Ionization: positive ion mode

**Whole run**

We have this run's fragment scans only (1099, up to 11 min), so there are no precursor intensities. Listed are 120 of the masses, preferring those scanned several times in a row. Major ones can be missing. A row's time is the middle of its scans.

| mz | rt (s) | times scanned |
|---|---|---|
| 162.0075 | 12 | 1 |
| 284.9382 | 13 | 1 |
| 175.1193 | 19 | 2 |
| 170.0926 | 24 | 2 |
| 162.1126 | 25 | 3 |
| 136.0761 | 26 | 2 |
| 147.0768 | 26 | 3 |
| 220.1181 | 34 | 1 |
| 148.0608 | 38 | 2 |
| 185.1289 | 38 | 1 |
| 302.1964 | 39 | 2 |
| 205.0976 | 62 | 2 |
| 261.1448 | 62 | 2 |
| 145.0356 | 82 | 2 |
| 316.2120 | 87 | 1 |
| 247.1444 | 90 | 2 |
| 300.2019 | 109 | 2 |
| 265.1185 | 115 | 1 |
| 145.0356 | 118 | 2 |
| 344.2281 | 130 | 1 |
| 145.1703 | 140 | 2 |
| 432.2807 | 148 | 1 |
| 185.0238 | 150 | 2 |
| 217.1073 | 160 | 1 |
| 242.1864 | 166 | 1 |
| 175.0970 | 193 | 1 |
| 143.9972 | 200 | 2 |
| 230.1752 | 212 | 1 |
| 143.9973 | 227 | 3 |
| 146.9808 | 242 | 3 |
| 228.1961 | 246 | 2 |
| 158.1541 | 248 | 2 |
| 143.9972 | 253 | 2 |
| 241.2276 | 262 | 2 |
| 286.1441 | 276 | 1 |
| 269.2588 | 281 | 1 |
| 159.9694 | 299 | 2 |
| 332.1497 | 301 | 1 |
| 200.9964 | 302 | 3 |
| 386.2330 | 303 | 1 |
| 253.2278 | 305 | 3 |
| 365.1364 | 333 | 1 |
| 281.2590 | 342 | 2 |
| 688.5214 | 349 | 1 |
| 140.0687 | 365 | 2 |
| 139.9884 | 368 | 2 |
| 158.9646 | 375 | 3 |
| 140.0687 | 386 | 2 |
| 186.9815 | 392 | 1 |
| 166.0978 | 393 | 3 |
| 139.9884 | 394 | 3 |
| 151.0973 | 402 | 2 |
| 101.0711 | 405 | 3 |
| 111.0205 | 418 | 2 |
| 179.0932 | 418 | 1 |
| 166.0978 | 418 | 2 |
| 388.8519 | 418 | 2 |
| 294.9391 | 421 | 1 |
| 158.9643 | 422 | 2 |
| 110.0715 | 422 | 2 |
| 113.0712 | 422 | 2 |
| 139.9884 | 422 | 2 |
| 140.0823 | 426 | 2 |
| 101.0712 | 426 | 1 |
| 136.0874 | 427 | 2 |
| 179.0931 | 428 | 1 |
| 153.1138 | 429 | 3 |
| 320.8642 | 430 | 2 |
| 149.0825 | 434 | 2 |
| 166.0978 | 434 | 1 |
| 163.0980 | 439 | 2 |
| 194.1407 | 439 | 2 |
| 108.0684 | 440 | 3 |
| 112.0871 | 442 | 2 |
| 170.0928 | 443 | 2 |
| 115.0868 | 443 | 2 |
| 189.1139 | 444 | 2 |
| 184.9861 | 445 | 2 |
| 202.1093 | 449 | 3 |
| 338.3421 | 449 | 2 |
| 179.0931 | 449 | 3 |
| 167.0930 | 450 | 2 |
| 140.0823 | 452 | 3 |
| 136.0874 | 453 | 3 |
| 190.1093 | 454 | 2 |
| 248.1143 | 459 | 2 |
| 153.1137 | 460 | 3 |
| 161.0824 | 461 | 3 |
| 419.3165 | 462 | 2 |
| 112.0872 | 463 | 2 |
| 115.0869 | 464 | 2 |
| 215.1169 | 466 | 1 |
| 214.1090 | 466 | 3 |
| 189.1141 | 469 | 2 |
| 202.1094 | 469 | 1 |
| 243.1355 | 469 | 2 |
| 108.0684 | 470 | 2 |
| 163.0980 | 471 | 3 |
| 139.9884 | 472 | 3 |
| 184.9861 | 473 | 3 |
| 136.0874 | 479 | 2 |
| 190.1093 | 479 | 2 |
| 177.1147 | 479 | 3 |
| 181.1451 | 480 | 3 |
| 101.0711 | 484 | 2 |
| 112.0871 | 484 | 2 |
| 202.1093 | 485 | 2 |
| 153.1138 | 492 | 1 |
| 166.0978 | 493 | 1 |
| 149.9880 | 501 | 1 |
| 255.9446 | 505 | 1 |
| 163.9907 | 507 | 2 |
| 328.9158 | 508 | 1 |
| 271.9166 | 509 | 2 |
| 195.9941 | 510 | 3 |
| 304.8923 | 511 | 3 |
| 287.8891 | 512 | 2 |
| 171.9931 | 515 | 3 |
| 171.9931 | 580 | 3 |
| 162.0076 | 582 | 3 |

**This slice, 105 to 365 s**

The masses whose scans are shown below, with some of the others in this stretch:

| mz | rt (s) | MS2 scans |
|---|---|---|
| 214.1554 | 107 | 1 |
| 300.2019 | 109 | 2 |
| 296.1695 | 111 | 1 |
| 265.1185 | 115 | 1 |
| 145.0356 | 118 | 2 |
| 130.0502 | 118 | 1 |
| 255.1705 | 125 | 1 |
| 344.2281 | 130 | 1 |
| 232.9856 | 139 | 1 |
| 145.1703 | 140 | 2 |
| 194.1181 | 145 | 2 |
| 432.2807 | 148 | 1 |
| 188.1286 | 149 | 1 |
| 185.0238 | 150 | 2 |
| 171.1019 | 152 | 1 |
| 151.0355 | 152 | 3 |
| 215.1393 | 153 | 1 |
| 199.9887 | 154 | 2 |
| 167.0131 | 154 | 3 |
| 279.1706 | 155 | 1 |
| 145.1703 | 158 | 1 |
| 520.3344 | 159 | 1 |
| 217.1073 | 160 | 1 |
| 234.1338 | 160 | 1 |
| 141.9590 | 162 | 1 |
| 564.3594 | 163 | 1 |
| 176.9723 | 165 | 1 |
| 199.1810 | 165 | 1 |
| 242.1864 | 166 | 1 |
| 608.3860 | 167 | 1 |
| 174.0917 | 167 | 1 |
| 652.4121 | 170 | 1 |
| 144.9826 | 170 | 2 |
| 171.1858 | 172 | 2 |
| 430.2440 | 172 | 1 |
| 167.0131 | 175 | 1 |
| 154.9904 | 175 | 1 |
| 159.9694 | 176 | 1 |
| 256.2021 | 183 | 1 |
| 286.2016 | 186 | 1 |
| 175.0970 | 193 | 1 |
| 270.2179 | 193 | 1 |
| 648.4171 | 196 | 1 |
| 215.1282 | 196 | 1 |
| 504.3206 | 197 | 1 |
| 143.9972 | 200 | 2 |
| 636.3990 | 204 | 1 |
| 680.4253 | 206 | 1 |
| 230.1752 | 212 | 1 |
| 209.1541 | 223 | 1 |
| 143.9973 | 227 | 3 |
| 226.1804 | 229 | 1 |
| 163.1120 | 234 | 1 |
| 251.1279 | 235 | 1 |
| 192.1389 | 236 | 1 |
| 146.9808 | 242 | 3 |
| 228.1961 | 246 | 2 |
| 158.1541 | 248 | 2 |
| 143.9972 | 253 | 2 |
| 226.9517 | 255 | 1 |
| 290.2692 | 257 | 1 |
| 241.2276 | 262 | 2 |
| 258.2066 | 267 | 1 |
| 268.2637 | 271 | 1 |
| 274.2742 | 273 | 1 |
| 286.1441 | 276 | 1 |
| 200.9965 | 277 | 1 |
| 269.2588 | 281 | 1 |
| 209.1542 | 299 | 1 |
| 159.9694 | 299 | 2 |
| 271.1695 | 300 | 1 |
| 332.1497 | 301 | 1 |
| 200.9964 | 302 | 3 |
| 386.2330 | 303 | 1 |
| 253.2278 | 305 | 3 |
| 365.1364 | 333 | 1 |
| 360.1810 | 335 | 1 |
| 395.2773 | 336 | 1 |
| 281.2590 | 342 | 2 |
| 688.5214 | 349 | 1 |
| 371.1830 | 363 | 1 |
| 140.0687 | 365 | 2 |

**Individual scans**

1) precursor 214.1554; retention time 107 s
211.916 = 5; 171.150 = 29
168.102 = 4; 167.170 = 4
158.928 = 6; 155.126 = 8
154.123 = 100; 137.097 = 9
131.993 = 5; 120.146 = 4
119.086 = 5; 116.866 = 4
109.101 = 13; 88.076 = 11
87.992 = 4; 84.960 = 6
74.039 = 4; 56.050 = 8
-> Likely formula C10H19N3O2 ([M+H]+, ion C10H20N3O2+).

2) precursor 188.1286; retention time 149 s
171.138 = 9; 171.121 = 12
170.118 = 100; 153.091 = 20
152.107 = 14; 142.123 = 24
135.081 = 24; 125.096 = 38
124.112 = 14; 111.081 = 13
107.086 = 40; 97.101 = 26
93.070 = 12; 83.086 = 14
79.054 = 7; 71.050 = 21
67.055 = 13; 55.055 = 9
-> [M+H]+ of C9H17NO3; best candidate, uncertain: 9-amino-9-oxononanoic acid, NC(=O)CCCCCCCC(=O)O. Likely class: Fatty Acyls.
Structure candidates for C9H17NO3 [M+H]+, most likely first:
0.51 9-amino-9-oxononanoic acid, NC(=O)CCCCCCCC(=O)O
0.07 8-amino-7-oxononanoic acid, CC(N)C(=O)CCCCCC(=O)O
0.05 8-amino-2-methyl-8-oxooctanoic acid, CC(CCCCCC(N)=O)C(=O)O
0.37 something else

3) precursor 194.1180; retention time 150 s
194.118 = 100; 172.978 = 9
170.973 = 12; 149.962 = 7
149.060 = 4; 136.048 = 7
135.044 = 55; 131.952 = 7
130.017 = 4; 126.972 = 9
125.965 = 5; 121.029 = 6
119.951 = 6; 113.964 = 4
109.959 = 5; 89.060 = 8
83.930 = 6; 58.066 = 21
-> Best ion formula, uncertain: C11H16NO2+.
Structure candidates for C11H16NO2 [M]+, most likely first:
0.47 (3-carboxyphenyl)methyl-trimethylazanium, C[N+](C)(C)Cc1cccc(C(=O)O)c1
0.05 (4-carboxyphenyl)methyl-trimethylazanium, C[N+](C)(C)Cc1ccc(C(=O)O)cc1
0.48 something else

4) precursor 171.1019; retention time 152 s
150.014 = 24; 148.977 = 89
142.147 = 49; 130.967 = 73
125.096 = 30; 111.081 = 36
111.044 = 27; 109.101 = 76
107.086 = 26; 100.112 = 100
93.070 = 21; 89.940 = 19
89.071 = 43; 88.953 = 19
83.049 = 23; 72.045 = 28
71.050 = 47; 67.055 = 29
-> Appears at about the same time as scan 2, and together they fit one molecule, C9H17NO3, as [M+H]+ there and [M+H-NH3]+ here. So this ion is probably C9H15O3+.

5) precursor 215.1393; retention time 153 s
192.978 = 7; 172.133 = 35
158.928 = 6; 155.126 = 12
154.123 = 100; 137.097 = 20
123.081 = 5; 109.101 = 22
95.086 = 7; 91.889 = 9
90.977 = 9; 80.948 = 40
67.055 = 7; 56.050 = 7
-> [M+H]+ of C10H18N2O3; best candidate, uncertain: Dethiobiotin, CC1NC(=O)NC1CCCCCC(=O)O.
Structure candidates for C10H18N2O3 [M+H]+, most likely first:
0.61 Dethiobiotin, CC1NC(=O)NC1CCCCCC(=O)O
0.10 2-[1-[(carbamoylamino)methyl]cyclohexyl]acetic acid, NC(=O)NCC1(CC(=O)O)CCCCC1
0.29 something else

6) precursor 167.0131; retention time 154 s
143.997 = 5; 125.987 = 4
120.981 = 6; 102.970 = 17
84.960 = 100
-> Reads as inorganic or metal-containing ion.

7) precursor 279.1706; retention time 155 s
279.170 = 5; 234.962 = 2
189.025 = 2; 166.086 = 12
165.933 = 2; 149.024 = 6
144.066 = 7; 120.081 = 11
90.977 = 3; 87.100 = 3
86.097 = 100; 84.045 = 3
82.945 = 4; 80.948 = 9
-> Likely formula C15H22N2O3 ([M+H]+, ion C15H23N2O3+). Likely class: Carboxylic acids and derivatives.
Structure candidates for C15H22N2O3 [M+H]+, most likely first:
0.21 H-Leu-Phe-OH, CC(C)CC(N)C(=O)NC(Cc1ccccc1)C(=O)O
0.12 H-Ile-Phe, CCC(C)C(N)C(=O)NC(Cc1ccccc1)C(=O)O
0.67 something else

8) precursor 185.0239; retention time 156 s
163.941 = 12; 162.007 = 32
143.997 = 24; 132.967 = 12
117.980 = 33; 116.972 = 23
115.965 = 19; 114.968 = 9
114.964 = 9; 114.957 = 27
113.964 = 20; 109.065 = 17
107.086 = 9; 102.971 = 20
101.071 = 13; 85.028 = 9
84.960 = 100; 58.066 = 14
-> Reads as inorganic or metal-containing ion.

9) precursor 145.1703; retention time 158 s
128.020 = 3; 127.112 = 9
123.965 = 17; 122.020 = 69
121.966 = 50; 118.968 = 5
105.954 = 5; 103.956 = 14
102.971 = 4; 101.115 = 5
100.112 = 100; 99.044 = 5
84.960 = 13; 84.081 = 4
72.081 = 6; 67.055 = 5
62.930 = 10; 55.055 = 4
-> Likely formula C8H20N2 ([M+H]+, ion C8H21N2+). Much of the strong signal is not assigned to this ion.

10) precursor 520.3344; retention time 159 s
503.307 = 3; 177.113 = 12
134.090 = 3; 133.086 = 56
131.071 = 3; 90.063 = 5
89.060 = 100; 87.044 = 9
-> Level 2: undecaethylene glycol | C22H46O12 | [M+NH4]+ | OCCOCCOCCOCCOCCOCCOCCOCCOCCOCCOCCO. Compound class: Organic oxygen compounds / Organooxygen compounds.

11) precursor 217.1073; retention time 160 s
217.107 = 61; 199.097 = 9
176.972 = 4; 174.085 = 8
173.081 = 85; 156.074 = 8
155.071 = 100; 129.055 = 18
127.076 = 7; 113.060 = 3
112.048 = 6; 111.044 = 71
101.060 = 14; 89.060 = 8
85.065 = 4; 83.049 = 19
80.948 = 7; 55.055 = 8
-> Composition C10H17O5+; not identified further.

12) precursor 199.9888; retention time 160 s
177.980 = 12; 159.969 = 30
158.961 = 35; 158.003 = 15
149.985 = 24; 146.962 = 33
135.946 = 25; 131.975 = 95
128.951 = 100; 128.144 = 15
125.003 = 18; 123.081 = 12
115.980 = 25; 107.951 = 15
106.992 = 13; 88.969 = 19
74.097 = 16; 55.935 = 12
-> Reads as inorganic or metal-containing ion.

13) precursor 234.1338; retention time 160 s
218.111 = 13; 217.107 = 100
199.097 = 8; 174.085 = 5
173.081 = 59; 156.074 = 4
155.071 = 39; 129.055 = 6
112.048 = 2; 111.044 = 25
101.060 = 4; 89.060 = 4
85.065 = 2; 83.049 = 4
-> Composition C10H20NO5+; not identified further.

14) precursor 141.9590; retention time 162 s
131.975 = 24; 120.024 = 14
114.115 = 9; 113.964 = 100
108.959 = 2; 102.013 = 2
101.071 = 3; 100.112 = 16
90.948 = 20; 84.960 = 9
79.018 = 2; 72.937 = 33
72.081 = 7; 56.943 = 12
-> Reads as inorganic or metal-containing ion.

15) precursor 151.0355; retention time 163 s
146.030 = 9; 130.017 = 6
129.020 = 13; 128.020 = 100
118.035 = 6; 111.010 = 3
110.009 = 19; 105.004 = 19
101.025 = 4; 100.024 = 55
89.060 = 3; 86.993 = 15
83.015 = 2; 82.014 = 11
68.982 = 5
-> Reads as magnesium adduct ion (MgC5H7N2O2+).

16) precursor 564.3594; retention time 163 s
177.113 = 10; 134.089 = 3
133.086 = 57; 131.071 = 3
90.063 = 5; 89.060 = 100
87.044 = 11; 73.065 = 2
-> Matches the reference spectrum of dodecaethylene glycol. Formula C24H50O13, ion [M+NH4]+, structure OCCOCCOCCOCCOCCOCCOCCOCCOCCOCCOCCOCCO. Class: Organic oxygen compounds > Organooxygen compounds.

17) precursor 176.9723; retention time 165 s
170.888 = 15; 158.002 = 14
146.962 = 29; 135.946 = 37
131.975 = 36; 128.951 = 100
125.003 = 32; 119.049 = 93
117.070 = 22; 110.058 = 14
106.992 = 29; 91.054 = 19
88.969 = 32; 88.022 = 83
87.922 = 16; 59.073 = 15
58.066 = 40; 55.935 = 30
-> Reads as iron adduct ion (FeC3H7NO4+).

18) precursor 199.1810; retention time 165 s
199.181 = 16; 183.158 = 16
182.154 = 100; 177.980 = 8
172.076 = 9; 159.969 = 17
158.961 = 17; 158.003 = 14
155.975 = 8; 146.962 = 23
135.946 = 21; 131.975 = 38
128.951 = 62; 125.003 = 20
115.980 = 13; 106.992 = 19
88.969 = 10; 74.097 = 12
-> Best ion formula, uncertain: C11H23N2O+. Another ion of the same compound would help confirm this. Much of the strong signal is not assigned to this ion.

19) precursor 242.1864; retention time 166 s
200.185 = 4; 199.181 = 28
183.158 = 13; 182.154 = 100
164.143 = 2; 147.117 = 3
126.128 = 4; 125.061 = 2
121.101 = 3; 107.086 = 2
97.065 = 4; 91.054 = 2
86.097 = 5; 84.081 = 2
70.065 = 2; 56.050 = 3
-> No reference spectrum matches. Candidate ion formulas, none certain: C12H24N3O2+ 0.35. Losses from the precursor: HNCO to 199.181.

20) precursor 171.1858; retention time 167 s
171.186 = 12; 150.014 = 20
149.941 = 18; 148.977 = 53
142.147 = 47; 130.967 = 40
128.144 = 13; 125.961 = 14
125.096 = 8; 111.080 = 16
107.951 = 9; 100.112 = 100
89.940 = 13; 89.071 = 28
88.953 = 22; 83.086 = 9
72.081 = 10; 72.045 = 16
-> Likely formula C10H22N2 ([M+H]+, ion C10H23N2+). Much of the strong signal is not assigned to this ion.

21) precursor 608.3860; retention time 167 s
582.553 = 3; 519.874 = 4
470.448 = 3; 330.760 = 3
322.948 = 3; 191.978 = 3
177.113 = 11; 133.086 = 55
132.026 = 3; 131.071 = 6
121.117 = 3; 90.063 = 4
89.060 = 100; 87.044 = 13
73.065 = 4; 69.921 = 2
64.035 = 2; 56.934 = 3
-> Tentative: HO-PEG13-OH (C26H54O14, [M+NH4]+), OCCOCCOCCOCCOCCOCCOCCOCCOCCOCCOCCOCCOCCO, or a close isomer.

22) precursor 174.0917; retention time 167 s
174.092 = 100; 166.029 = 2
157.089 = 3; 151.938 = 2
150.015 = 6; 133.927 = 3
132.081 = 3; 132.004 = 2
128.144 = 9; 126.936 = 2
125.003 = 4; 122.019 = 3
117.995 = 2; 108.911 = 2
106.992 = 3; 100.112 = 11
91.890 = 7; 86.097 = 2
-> Best ion formula, uncertain: C11H12NO+. This scan alone may not settle the call.

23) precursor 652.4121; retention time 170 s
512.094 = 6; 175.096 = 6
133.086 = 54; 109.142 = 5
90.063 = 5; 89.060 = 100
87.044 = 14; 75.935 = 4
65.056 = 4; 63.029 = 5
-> [M+NH4]+ of C28H58O15, probably HO-PEG14-OH, OCCOCCOCCOCCOCCOCCOCCOCCOCCOCCOCCOCCOCCOCCO.
Structure candidates for C28H58O15 [M+NH4]+, most likely first:
0.84 HO-PEG14-OH, OCCOCCOCCOCCOCCOCCOCCOCCOCCOCCOCCOCCOCCOCCO
0.16 something else

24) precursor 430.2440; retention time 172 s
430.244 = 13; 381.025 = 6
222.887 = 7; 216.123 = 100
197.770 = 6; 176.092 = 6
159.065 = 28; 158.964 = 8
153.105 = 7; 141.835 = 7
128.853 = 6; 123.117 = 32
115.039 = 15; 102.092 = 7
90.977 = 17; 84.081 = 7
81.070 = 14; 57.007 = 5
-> [M+H]+ of C21H35NO8, probably COC(=O)CCC(=O)OCCN1C(C)(C)CC(OC(=O)CCC(=O)OC)CC1(C)C.
Structure candidates for C21H35NO8 [M+H]+, most likely first:
0.74 COC(=O)CCC(=O)OCCN1C(C)(C)CC(OC(=O)CCC(=O)OC)CC1(C)C
0.26 something else

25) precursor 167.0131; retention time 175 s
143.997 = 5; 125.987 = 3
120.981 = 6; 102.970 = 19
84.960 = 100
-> Reads as inorganic or metal-containing ion.

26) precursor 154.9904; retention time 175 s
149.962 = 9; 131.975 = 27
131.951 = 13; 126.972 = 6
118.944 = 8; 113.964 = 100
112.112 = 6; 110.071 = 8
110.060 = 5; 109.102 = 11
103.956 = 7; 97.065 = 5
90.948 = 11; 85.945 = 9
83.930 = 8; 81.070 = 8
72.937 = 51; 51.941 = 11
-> Reads as inorganic or metal-containing ion.

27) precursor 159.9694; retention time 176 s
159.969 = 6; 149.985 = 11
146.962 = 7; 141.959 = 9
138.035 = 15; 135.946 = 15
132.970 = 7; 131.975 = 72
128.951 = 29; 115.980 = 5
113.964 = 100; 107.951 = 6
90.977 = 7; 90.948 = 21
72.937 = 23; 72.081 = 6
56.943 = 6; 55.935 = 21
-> Reads as inorganic or metal-containing ion.

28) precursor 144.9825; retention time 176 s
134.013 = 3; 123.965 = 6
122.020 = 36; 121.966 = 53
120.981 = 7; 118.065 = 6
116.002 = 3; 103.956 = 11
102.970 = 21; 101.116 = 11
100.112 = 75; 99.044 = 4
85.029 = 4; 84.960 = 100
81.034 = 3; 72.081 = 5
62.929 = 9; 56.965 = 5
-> Reads as inorganic or metal-containing ion.

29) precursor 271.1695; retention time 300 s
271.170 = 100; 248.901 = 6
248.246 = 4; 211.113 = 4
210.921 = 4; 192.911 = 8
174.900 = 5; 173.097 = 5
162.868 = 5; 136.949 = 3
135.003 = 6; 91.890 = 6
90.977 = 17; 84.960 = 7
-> Best ion formula, uncertain: C18H23O2+. This spectrum alone may not be enough to confirm it.

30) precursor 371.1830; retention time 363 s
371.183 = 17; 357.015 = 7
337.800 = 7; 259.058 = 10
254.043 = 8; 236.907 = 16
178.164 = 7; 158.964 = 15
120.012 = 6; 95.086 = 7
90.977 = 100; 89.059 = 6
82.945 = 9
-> Composition C20H28NaO5+; not identified further. Another ion of the same compound would help confirm this. Much of the strong signal is not assigned to this ion.

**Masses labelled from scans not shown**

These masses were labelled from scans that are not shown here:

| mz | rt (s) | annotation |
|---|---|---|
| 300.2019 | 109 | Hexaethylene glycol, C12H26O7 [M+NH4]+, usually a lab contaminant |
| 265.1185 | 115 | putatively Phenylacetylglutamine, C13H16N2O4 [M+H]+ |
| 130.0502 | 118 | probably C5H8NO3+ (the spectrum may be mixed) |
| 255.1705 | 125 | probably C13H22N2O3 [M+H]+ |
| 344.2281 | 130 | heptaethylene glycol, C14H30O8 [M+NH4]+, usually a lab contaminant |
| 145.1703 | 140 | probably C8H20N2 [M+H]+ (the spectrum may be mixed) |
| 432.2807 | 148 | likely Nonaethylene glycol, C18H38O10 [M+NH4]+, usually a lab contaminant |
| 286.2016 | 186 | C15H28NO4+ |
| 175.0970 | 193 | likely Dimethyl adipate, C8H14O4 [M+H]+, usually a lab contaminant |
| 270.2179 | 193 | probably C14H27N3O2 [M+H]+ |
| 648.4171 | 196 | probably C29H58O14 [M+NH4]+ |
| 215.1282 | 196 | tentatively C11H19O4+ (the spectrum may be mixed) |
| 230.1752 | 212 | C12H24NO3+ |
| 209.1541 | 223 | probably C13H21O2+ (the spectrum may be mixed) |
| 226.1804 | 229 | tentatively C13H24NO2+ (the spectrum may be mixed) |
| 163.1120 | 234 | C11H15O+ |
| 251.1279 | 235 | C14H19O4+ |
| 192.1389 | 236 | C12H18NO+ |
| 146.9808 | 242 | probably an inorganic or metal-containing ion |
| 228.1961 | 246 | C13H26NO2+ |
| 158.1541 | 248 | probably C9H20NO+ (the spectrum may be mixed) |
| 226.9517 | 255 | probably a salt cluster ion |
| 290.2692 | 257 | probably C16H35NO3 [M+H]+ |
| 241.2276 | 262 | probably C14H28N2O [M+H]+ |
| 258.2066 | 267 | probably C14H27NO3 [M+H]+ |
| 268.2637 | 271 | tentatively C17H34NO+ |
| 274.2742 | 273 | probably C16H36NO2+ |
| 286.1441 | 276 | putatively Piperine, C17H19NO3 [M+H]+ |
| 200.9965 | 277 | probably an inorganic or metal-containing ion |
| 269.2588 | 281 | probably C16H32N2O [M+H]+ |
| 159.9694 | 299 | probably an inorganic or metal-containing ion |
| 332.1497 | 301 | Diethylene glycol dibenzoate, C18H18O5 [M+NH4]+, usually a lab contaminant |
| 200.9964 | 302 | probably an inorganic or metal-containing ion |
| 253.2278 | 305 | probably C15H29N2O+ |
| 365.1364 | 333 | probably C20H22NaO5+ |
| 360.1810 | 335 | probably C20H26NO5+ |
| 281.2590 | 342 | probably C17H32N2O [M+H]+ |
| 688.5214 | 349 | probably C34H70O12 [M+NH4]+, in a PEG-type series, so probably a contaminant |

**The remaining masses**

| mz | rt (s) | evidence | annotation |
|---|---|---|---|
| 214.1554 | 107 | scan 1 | probably C10H19N3O2 [M+H]+ |
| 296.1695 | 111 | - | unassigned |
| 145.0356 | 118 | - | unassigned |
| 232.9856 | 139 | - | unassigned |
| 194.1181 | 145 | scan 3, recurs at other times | tentatively C11H16NO2+ (perhaps background, or a peak's tail) |
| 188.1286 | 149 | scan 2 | tentatively 9-amino-9-oxononanoic acid, C9H17NO3 [M+H]+ |
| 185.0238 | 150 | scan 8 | probably an inorganic or metal-containing ion |
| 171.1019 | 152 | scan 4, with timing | probably [M+H-NH3]+ of the molecule that gives 188.1286 (tentatively 9-amino-9-oxononanoic acid) |
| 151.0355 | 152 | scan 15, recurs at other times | probably a magnesium adduct ion (perhaps background, or a peak's tail) |
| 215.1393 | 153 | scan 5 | tentatively Dethiobiotin, C10H18N2O3 [M+H]+ |
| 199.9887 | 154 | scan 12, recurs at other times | probably an inorganic or metal-containing ion (perhaps background, or a peak's tail) |
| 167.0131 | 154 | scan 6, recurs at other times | probably an inorganic or metal-containing ion (perhaps background, or a peak's tail) |
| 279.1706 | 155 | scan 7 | probably C15H22N2O3 [M+H]+ |
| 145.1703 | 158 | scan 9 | probably C8H20N2 [M+H]+ (the spectrum may be mixed) |
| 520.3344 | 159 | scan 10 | putatively undecaethylene glycol, C22H46O12 [M+NH4]+, usually a lab contaminant |
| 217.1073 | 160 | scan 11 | C10H17O5+ |
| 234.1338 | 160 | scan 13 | C10H20NO5+ |
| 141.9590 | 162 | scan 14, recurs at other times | probably an inorganic or metal-containing ion (perhaps background, or a peak's tail) |
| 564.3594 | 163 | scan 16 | putatively dodecaethylene glycol, C24H50O13 [M+NH4]+, usually a lab contaminant |
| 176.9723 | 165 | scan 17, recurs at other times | probably an iron adduct ion (perhaps background, or a peak's tail) |
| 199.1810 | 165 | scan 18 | tentatively C11H23N2O+ (the spectrum may be mixed) |
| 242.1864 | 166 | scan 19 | unassigned |
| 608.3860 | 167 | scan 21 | tentatively HO-PEG13-OH or an isomer, C26H54O14 [M+NH4]+, usually a lab contaminant |
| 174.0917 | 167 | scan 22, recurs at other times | tentatively C11H12NO+ (perhaps background, or a peak's tail) |
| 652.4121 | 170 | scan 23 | likely HO-PEG14-OH, C28H58O15 [M+NH4]+, usually a lab contaminant |
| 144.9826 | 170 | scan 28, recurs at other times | probably an inorganic or metal-containing ion (perhaps background, or a peak's tail) |
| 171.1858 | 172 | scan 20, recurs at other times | probably C10H22N2 [M+H]+ (the spectrum may be mixed) (perhaps background, or a peak's tail) |
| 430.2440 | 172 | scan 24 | likely COC(=O)CCC(=O)OCCN1C(C)(C)CC(OC(=O)CCC(=O)OC)CC1(C)C, C21H35NO8 [M+H]+, usually a lab contaminant |
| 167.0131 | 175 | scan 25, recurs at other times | probably an inorganic or metal-containing ion (perhaps background, or a peak's tail) |
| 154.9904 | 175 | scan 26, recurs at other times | probably an inorganic or metal-containing ion (perhaps background, or a peak's tail) |
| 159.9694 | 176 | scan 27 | probably an inorganic or metal-containing ion |
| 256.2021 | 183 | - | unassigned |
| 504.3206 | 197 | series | likely an ethoxylated polymer, in a series with steps of C2H4O |
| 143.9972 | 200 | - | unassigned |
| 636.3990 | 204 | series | likely an ethoxylated polymer, in a series with steps of C2H4O |
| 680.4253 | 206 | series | likely an ethoxylated polymer, in a series with steps of C2H4O |
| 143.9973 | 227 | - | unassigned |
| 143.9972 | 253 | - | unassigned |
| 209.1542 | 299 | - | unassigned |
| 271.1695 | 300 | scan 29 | tentatively C18H23O2+ |
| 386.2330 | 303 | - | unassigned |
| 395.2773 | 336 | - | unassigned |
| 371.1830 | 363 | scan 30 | probably C20H28NaO5+ (the spectrum may be mixed) |
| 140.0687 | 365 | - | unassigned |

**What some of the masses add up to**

- At 149 s, 2 masses probably come from one molecule, tentatively 9-amino-9-oxononanoic acid (C9H17NO3): 188.1286 [M+H]+ and 171.1019 [M+H-NH3]+.